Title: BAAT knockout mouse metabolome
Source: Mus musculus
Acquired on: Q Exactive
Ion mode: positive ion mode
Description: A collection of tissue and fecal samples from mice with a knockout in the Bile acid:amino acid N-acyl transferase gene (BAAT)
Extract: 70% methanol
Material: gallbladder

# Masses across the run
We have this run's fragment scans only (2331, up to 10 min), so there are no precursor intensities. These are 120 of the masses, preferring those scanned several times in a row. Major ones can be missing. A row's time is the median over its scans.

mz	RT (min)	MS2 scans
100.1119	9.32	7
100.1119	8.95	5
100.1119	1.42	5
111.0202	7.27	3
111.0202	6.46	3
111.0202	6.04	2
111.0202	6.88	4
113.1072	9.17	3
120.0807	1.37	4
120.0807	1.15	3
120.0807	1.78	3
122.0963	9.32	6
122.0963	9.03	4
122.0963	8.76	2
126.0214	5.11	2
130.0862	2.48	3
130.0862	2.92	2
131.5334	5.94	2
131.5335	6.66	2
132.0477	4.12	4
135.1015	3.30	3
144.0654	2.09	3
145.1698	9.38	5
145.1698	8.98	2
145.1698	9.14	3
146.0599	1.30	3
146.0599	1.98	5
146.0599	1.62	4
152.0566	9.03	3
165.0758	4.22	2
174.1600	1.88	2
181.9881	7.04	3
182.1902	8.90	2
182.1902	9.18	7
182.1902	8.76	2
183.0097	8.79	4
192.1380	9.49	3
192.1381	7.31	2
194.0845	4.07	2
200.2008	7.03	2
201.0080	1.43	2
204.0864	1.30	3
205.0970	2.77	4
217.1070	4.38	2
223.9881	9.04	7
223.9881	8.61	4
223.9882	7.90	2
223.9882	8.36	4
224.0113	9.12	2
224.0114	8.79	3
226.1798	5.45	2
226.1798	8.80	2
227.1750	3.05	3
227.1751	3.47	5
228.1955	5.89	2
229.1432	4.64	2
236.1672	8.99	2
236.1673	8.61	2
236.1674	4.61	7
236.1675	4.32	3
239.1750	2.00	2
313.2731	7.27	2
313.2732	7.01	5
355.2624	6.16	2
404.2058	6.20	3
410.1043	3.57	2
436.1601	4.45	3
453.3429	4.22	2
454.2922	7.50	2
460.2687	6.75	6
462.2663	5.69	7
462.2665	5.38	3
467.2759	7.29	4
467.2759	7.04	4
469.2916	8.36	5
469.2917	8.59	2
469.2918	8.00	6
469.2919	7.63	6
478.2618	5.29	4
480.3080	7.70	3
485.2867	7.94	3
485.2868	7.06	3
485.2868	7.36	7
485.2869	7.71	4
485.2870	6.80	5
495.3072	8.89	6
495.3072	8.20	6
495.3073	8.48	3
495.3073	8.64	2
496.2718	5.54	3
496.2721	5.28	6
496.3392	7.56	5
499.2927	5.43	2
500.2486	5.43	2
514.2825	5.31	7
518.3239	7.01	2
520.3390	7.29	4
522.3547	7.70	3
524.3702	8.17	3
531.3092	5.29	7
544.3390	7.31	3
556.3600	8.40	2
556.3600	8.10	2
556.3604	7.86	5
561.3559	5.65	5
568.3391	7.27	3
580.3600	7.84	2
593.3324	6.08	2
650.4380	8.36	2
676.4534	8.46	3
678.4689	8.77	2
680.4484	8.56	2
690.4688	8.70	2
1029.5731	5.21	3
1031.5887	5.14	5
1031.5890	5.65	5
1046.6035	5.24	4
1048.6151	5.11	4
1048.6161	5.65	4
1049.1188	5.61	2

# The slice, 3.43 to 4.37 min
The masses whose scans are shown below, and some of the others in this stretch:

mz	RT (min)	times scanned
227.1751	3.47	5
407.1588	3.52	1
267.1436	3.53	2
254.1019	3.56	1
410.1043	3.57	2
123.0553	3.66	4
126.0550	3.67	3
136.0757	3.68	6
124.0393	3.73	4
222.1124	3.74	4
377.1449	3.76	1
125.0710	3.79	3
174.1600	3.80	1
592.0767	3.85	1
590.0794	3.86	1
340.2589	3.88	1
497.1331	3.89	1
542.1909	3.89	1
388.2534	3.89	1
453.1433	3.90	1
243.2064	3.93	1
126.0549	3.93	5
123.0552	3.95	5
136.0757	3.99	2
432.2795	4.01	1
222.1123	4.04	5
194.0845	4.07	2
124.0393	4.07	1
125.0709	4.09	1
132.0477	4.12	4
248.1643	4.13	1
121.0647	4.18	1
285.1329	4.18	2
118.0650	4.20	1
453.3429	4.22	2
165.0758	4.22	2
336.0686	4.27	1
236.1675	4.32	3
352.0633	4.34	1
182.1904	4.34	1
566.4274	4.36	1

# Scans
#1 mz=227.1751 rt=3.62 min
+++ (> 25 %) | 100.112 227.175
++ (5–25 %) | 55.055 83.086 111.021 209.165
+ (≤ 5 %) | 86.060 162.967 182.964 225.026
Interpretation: The ion is C12H23N2O2+.
Assigned peaks: 227.175 C12H23N2O2+ (precursor) | 209.165 C12H21N2O+ loss of H2O | 100.112 C6H14N+ loss of C6H9NO2 | 83.086 C6H11+ loss of C6H12N2O2 | 55.055 C4H7+ loss of C8H16N2O2

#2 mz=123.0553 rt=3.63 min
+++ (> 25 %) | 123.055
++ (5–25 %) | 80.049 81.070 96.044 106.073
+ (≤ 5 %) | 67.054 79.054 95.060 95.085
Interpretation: Nicotinamide, NC(=O)c1cccnc1; C6H6N2O, [M+H]+. No standard was run. Class: Pyridines and derivatives.
Assigned peaks: 123.055 C6H7N2O+ (precursor) | 96.044 C5H6NO+ loss of HCN | 95.060 C5H7N2+ loss of CO | 80.049 C5H6N+ loss of HNCO | 67.054 C5H7+ loss of CN2O
Ranked candidates for C6H6N2O [M+H]+: Nicotinamide, NC(=O)c1cccnc1, p=0.90 | something else, p=0.10

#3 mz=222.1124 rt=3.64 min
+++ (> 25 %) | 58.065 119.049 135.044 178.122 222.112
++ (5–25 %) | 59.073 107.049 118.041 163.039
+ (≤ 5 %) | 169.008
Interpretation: The ion is C12H16NO3+.
Assigned peaks: 222.112 C12H16NO3+ (precursor) | 178.122 C11H16NO+ loss of CO2 | 163.039 C9H7O3+ loss of C3H9N | 135.044 C8H7O2+ loss of C4H9NO | 119.049 C8H7O+ loss of C4H9NO2 | 118.041 C8H6O+• | 107.049 C7H7O+ loss of C5H9NO2 | 58.065 C3H8N+ loss of C9H8O3

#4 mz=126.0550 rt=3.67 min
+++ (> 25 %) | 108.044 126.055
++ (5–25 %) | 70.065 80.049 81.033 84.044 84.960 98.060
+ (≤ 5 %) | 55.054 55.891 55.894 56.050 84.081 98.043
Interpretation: The ion is C6H8NO2+.
Assigned peaks: 126.055 C6H8NO2+ (precursor) | 108.044 C6H6NO+ loss of H2O | 98.060 C5H8NO+ loss of CO | 84.044 C4H6NO+ loss of C2H2O | 81.033 C5H5O+ loss of CH3NO | 80.049 C5H6N+ loss of CH2O2 | 70.065 C4H8N+ loss of C2O2 | 55.054 C4H7+ loss of C2HNO2

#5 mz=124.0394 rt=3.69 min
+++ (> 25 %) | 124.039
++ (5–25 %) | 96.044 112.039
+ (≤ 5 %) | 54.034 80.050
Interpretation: The ion is C6H6NO2+.
Assigned peaks: 124.039 C6H6NO2+ (precursor) | 96.044 C5H6NO+ loss of CO | 80.050 C5H6N+ loss of CO2 | 54.034 C3H4N+ loss of C3H2O2
Ranked candidates for C6H5NO2 [M+H]+: 5-hydroxypyridine-2-carbaldehyde, O=Cc1ccc(O)cn1, p=0.10 | 3-hydroxypyridine-2-carbaldehyde, O=Cc1ncccc1O, p=0.04 | 4-oxo-1H-pyridine-2-carbaldehyde, O=Cc1cc(=O)cc[nH]1, p=0.04 | [1,3]dioxolo[4,5-b]pyridine, c1cnc2c(c1)OCO2, p=0.04 | something else, p=0.78

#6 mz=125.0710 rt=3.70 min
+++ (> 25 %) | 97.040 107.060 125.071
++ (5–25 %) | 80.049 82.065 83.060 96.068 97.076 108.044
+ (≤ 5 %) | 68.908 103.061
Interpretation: The ion is C6H9N2O+.
Assigned peaks: 125.071 C6H9N2O+ (precursor) | 108.044 C6H6NO+ loss of NH3 | 107.060 C6H7N2+ loss of H2O | 97.076 C5H9N2+ loss of CO | 97.040 C4H5N2O+ loss of C2H4 | 83.060 C4H7N2+ loss of C2H2O | 82.065 C5H8N+ loss of HNCO | 80.049 C5H6N+ loss of CH3NO
Ranked candidates for C6H8N2O [M+H]+: 4-prop-2-enyl-1,3-dihydroimidazol-2-one, C=CCc1c[nH]c(=O)[nH]1, p=0.06 | 4-prop-2-enyl-1,2-dihydropyrazol-3-one, C=CCc1c[nH][nH]c1=O, p=0.05 | something else, p=0.89

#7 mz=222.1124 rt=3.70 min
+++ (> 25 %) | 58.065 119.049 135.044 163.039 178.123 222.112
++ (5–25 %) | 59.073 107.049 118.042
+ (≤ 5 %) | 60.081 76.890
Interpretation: The ion is C12H16NO3+.
Assigned peaks: 222.112 C12H16NO3+ (precursor) | 178.123 C11H16NO+ loss of CO2 | 163.039 C9H7O3+ loss of C3H9N | 135.044 C8H7O2+ loss of C4H9NO | 119.049 C8H7O+ loss of C4H9NO2 | 118.042 C8H6O+• | 107.049 C7H7O+ loss of C5H9NO2 | 60.081 C3H10N+ loss of C9H6O3 | 58.065 C3H8N+ loss of C9H8O3

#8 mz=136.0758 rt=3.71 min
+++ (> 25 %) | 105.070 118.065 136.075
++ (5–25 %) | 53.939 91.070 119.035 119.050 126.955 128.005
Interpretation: The ion is C8H10NO+.
Assigned peaks: 136.075 C8H10NO+ (precursor) | 119.050 C8H7O+ loss of NH3 | 118.065 C8H8N+ loss of H2O

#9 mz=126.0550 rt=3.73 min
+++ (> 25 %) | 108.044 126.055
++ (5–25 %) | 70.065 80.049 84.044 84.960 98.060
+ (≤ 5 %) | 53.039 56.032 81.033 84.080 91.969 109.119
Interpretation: The ion is C6H8NO2+.
Assigned peaks: 126.055 C6H8NO2+ (precursor) | 108.044 C6H6NO+ loss of H2O | 98.060 C5H8NO+ loss of CO | 84.044 C4H6NO+ loss of C2H2O | 81.033 C5H5O+ loss of CH3NO | 80.049 C5H6N+ loss of CH2O2 | 70.065 C4H8N+ loss of C2O2

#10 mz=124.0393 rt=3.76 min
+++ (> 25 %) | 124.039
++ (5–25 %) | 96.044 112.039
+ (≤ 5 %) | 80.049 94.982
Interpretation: The ion is C6H6NO2+.
Assigned peaks: 124.039 C6H6NO2+ (precursor) | 96.044 C5H6NO+ loss of CO | 80.049 C5H6N+ loss of CO2

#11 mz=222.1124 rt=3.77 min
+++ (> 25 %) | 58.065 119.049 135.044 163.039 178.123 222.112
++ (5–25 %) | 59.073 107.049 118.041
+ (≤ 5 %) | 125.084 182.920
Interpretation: The ion is C12H16NO3+.
Assigned peaks: 222.112 C12H16NO3+ (precursor) | 178.123 C11H16NO+ loss of CO2 | 163.039 C9H7O3+ loss of C3H9N | 135.044 C8H7O2+ loss of C4H9NO | 119.049 C8H7O+ loss of C4H9NO2 | 118.041 C8H6O+• | 107.049 C7H7O+ loss of C5H9NO2 | 58.065 C3H8N+ loss of C9H8O3

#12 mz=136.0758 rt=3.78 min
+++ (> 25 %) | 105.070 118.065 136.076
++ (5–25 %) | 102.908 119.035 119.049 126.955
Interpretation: The ion is C8H10NO+.
Assigned peaks: 136.076 C8H10NO+ (precursor) | 119.049 C8H7O+ loss of NH3 | 118.065 C8H8N+ loss of H2O

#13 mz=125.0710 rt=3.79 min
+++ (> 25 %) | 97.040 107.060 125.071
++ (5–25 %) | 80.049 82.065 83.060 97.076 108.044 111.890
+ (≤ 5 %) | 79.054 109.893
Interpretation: The ion is C6H9N2O+.
Assigned peaks: 125.071 C6H9N2O+ (precursor) | 108.044 C6H6NO+ loss of NH3 | 107.060 C6H7N2+ loss of H2O | 97.076 C5H9N2+ loss of CO | 97.040 C4H5N2O+ loss of C2H4 | 83.060 C4H7N2+ loss of C2H2O | 82.065 C5H8N+ loss of HNCO | 80.049 C5H6N+ loss of CH3NO
Ranked candidates for C6H8N2O [M+H]+: 4-prop-2-enyl-1,3-dihydroimidazol-2-one, C=CCc1c[nH]c(=O)[nH]1, p=0.06 | 4-prop-2-enyl-1,2-dihydropyrazol-3-one, C=CCc1c[nH][nH]c1=O, p=0.05 | something else, p=0.89

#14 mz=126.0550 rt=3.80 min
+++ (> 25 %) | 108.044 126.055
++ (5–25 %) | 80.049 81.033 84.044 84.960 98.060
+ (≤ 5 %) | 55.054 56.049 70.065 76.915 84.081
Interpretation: The ion is C6H8NO2+.
Assigned peaks: 126.055 C6H8NO2+ (precursor) | 108.044 C6H6NO+ loss of H2O | 98.060 C5H8NO+ loss of CO | 84.044 C4H6NO+ loss of C2H2O | 81.033 C5H5O+ loss of CH3NO | 80.049 C5H6N+ loss of CH2O2 | 70.065 C4H8N+ loss of C2O2 | 55.054 C4H7+ loss of C2HNO2

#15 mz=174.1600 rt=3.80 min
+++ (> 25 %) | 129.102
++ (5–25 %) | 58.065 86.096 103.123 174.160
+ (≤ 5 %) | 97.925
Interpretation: The ion is C8H20N3O+.
Assigned peaks: 174.160 C8H20N3O+ (precursor) | 129.102 C6H13N2O+ loss of C2H7N | 103.123 C5H15N2+ loss of C3H5NO | 86.096 C5H12N+ loss of C3H8N2O | 58.065 C3H8N+ loss of C5H12N2O
Ranked candidates for C8H19N3O [M+H]+: 1-[3-(dimethylamino)propyl]-3-ethylurea, CCNC(=O)NCCCN(C)C, p=0.20 | something else, p=0.80

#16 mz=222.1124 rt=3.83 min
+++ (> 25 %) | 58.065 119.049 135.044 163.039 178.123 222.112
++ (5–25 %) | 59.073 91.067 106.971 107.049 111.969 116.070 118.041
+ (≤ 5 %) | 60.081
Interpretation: The ion is C12H16NO3+.
Assigned peaks: 222.112 C12H16NO3+ (precursor) | 178.123 C11H16NO+ loss of CO2 | 163.039 C9H7O3+ loss of C3H9N | 135.044 C8H7O2+ loss of C4H9NO | 119.049 C8H7O+ loss of C4H9NO2 | 118.041 C8H6O+• | 116.070 C5H10NO2+ loss of C7H6O | 107.049 C7H7O+ loss of C5H9NO2 | 60.081 C3H10N+ loss of C9H6O3 | 58.065 C3H8N+ loss of C9H8O3

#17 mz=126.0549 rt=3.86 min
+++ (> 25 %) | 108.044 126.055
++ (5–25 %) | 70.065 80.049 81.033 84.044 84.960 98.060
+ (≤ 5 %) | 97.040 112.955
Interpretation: The ion is C6H8NO2+.
Assigned peaks: 126.055 C6H8NO2+ (precursor) | 108.044 C6H6NO+ loss of H2O | 98.060 C5H8NO+ loss of CO | 84.044 C4H6NO+ loss of C2H2O | 81.033 C5H5O+ loss of CH3NO | 80.049 C5H6N+ loss of CH2O2 | 70.065 C4H8N+ loss of C2O2

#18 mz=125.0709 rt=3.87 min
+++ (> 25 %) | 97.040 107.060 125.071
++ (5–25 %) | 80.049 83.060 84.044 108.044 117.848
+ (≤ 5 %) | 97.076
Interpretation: The ion is C6H9N2O+.
Assigned peaks: 125.071 C6H9N2O+ (precursor) | 108.044 C6H6NO+ loss of NH3 | 107.060 C6H7N2+ loss of H2O | 97.076 C5H9N2+ loss of CO | 97.040 C4H5N2O+ loss of C2H4 | 84.044 C4H6NO+ loss of C2H3N | 83.060 C4H7N2+ loss of C2H2O | 80.049 C5H6N+ loss of CH3NO
Ranked candidates for C6H8N2O [M+H]+: 4-prop-2-enyl-1,3-dihydroimidazol-2-one, C=CCc1c[nH]c(=O)[nH]1, p=0.06 | 4-prop-2-enyl-1,2-dihydropyrazol-3-one, C=CCc1c[nH][nH]c1=O, p=0.05 | something else, p=0.89

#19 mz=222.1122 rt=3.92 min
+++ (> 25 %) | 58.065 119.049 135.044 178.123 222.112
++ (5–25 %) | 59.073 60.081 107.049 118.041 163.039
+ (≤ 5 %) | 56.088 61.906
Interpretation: The ion is C12H16NO3+.
Assigned peaks: 222.112 C12H16NO3+ (precursor) | 178.123 C11H16NO+ loss of CO2 | 163.039 C9H7O3+ loss of C3H9N | 135.044 C8H7O2+ loss of C4H9NO | 119.049 C8H7O+ loss of C4H9NO2 | 118.041 C8H6O+• | 107.049 C7H7O+ loss of C5H9NO2 | 60.081 C3H10N+ loss of C9H6O3 | 58.065 C3H8N+ loss of C9H8O3

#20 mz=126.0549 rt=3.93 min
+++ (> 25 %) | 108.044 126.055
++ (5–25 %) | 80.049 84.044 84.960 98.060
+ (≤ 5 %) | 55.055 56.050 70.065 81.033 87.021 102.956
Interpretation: The ion is C6H8NO2+.
Assigned peaks: 126.055 C6H8NO2+ (precursor) | 108.044 C6H6NO+ loss of H2O | 98.060 C5H8NO+ loss of CO | 84.044 C4H6NO+ loss of C2H2O | 81.033 C5H5O+ loss of CH3NO | 80.049 C5H6N+ loss of CH2O2 | 70.065 C4H8N+ loss of C2O2 | 56.050 C3H6N+ loss of C3H2O2 | 55.055 C4H7+ loss of C2HNO2

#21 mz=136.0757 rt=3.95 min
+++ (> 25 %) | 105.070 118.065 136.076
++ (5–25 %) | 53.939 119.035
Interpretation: The ion is C8H10NO+.
Assigned peaks: 136.076 C8H10NO+ (precursor) | 118.065 C8H8N+ loss of H2O

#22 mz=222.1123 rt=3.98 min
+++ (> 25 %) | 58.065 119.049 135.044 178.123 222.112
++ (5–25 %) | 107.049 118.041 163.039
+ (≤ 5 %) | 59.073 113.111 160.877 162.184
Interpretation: The ion is C12H16NO3+.
Assigned peaks: 222.112 C12H16NO3+ (precursor) | 178.123 C11H16NO+ loss of CO2 | 163.039 C9H7O3+ loss of C3H9N | 135.044 C8H7O2+ loss of C4H9NO | 119.049 C8H7O+ loss of C4H9NO2 | 118.041 C8H6O+• | 107.049 C7H7O+ loss of C5H9NO2 | 58.065 C3H8N+ loss of C9H8O3

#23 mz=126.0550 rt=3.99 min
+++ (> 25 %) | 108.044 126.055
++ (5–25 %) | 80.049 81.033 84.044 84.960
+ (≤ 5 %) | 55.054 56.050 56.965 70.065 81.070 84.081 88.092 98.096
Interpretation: The ion is C6H8NO2+.
Assigned peaks: 126.055 C6H8NO2+ (precursor) | 108.044 C6H6NO+ loss of H2O | 84.044 C4H6NO+ loss of C2H2O | 81.033 C5H5O+ loss of CH3NO | 80.049 C5H6N+ loss of CH2O2 | 70.065 C4H8N+ loss of C2O2 | 56.050 C3H6N+ loss of C3H2O2 | 55.054 C4H7+ loss of C2HNO2

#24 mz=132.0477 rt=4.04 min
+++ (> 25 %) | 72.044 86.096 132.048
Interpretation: The ion is C5H10NOS+. Possibly formed in the source.
Assigned peaks: 132.048 C5H10NOS+ (precursor) | 72.044 C3H6NO+ loss of C2H4S

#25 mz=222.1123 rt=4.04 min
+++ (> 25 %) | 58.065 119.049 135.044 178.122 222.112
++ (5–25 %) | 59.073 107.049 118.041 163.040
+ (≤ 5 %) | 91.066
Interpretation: The ion is C12H16NO3+.
Assigned peaks: 222.112 C12H16NO3+ (precursor) | 178.122 C11H16NO+ loss of CO2 | 163.040 C9H7O3+ loss of C3H9N | 135.044 C8H7O2+ loss of C4H9NO | 119.049 C8H7O+ loss of C4H9NO2 | 118.041 C8H6O+• | 107.049 C7H7O+ loss of C5H9NO2 | 58.065 C3H8N+ loss of C9H8O3

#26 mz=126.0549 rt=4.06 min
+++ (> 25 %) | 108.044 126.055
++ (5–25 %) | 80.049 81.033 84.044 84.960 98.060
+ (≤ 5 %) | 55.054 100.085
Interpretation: The ion is C6H8NO2+.
Assigned peaks: 126.055 C6H8NO2+ (precursor) | 108.044 C6H6NO+ loss of H2O | 98.060 C5H8NO+ loss of CO | 84.044 C4H6NO+ loss of C2H2O | 81.033 C5H5O+ loss of CH3NO | 80.049 C5H6N+ loss of CH2O2 | 55.054 C4H7+ loss of C2HNO2

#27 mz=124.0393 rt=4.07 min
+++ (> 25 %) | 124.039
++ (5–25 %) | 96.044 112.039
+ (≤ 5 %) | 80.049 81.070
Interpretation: The ion is C6H6NO2+.
Assigned peaks: 124.039 C6H6NO2+ (precursor) | 96.044 C5H6NO+ loss of CO | 80.049 C5H6N+ loss of CO2

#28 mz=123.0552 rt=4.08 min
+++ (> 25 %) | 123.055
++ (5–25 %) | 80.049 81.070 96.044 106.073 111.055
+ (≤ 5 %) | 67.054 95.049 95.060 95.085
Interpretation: Nicotinamide, NC(=O)c1cccnc1; C6H6N2O, [M+H]+. No standard was run.
Assigned peaks: 123.055 C6H7N2O+ (precursor) | 96.044 C5H6NO+ loss of HCN | 95.060 C5H7N2+ loss of CO | 80.049 C5H6N+ loss of HNCO | 67.054 C5H7+ loss of CN2O
Ranked candidates for C6H6N2O [M+H]+: Nicotinamide, NC(=O)c1cccnc1, p=0.90 | something else, p=0.10

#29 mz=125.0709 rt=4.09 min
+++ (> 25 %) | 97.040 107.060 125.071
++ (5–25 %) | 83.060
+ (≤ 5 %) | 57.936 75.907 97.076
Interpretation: Likely formula C6H8N2O ([M+H]+, ion C6H9N2O+).
Assigned peaks: 125.071 C6H9N2O+ (precursor) | 107.060 C6H7N2+ loss of H2O | 97.076 C5H9N2+ loss of CO | 97.040 C4H5N2O+ loss of C2H4 | 83.060 C4H7N2+ loss of C2H2O

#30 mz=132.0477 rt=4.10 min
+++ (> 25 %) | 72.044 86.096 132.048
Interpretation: The ion is C5H10NOS+. Possibly formed in the source.
Assigned peaks: 132.048 C5H10NOS+ (precursor) | 72.044 C3H6NO+ loss of C2H4S

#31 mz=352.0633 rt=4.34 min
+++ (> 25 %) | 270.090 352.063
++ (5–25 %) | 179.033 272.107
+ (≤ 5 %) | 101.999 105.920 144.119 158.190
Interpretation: Best ion formula, uncertain: C19H14NO4S+. A better scan would help confirm this.

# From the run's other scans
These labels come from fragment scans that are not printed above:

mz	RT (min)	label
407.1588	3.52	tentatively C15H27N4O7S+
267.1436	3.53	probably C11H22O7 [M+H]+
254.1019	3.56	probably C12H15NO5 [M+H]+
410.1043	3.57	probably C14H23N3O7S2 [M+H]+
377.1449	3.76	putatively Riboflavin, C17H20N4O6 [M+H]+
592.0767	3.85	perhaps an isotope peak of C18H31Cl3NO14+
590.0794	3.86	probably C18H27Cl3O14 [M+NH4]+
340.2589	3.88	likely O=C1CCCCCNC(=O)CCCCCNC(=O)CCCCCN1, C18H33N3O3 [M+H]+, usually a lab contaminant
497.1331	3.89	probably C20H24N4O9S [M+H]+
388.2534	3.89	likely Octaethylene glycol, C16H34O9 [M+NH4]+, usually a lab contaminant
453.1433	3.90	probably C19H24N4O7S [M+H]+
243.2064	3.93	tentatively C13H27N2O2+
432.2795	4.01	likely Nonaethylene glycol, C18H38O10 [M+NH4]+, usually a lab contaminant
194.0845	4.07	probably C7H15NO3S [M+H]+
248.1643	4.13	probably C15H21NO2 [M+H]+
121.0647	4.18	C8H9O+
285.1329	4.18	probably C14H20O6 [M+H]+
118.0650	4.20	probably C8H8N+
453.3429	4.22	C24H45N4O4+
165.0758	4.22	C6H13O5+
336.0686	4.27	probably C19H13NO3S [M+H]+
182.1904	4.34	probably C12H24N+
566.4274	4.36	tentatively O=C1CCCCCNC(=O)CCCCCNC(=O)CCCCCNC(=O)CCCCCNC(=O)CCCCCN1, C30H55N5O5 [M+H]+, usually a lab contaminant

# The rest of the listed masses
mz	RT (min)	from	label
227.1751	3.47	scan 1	C12H23N2O2+
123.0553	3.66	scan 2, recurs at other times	Nicotinamide, C6H6N2O [M+H]+ (perhaps background, or a peak's tail)
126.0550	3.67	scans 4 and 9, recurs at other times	C6H8NO2+ (perhaps background, or a peak's tail)
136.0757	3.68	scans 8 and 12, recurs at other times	C8H10NO+ (perhaps background, or a peak's tail)
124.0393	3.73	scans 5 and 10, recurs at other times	C6H6NO2+ (perhaps background, or a peak's tail)
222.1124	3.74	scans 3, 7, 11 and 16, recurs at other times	C12H16NO3+ (perhaps background, or a peak's tail)
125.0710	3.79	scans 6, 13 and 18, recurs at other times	C6H9N2O+ (perhaps background, or a peak's tail)
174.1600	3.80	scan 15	C8H20N3O+
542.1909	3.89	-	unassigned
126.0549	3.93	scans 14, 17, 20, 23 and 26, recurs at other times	C6H8NO2+ (perhaps background, or a peak's tail)
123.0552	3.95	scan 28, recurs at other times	Nicotinamide, C6H6N2O [M+H]+ (perhaps background, or a peak's tail)
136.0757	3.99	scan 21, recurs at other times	C8H10NO+ (perhaps background, or a peak's tail)
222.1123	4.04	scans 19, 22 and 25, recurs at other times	C12H16NO3+ (perhaps background, or a peak's tail)
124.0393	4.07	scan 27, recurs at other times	C6H6NO2+ (perhaps background, or a peak's tail)
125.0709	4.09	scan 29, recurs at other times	probably C6H8N2O [M+H]+ (perhaps background, or a peak's tail)
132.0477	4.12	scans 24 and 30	probably C5H10NOS+
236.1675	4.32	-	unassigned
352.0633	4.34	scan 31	tentatively C19H14NO4S+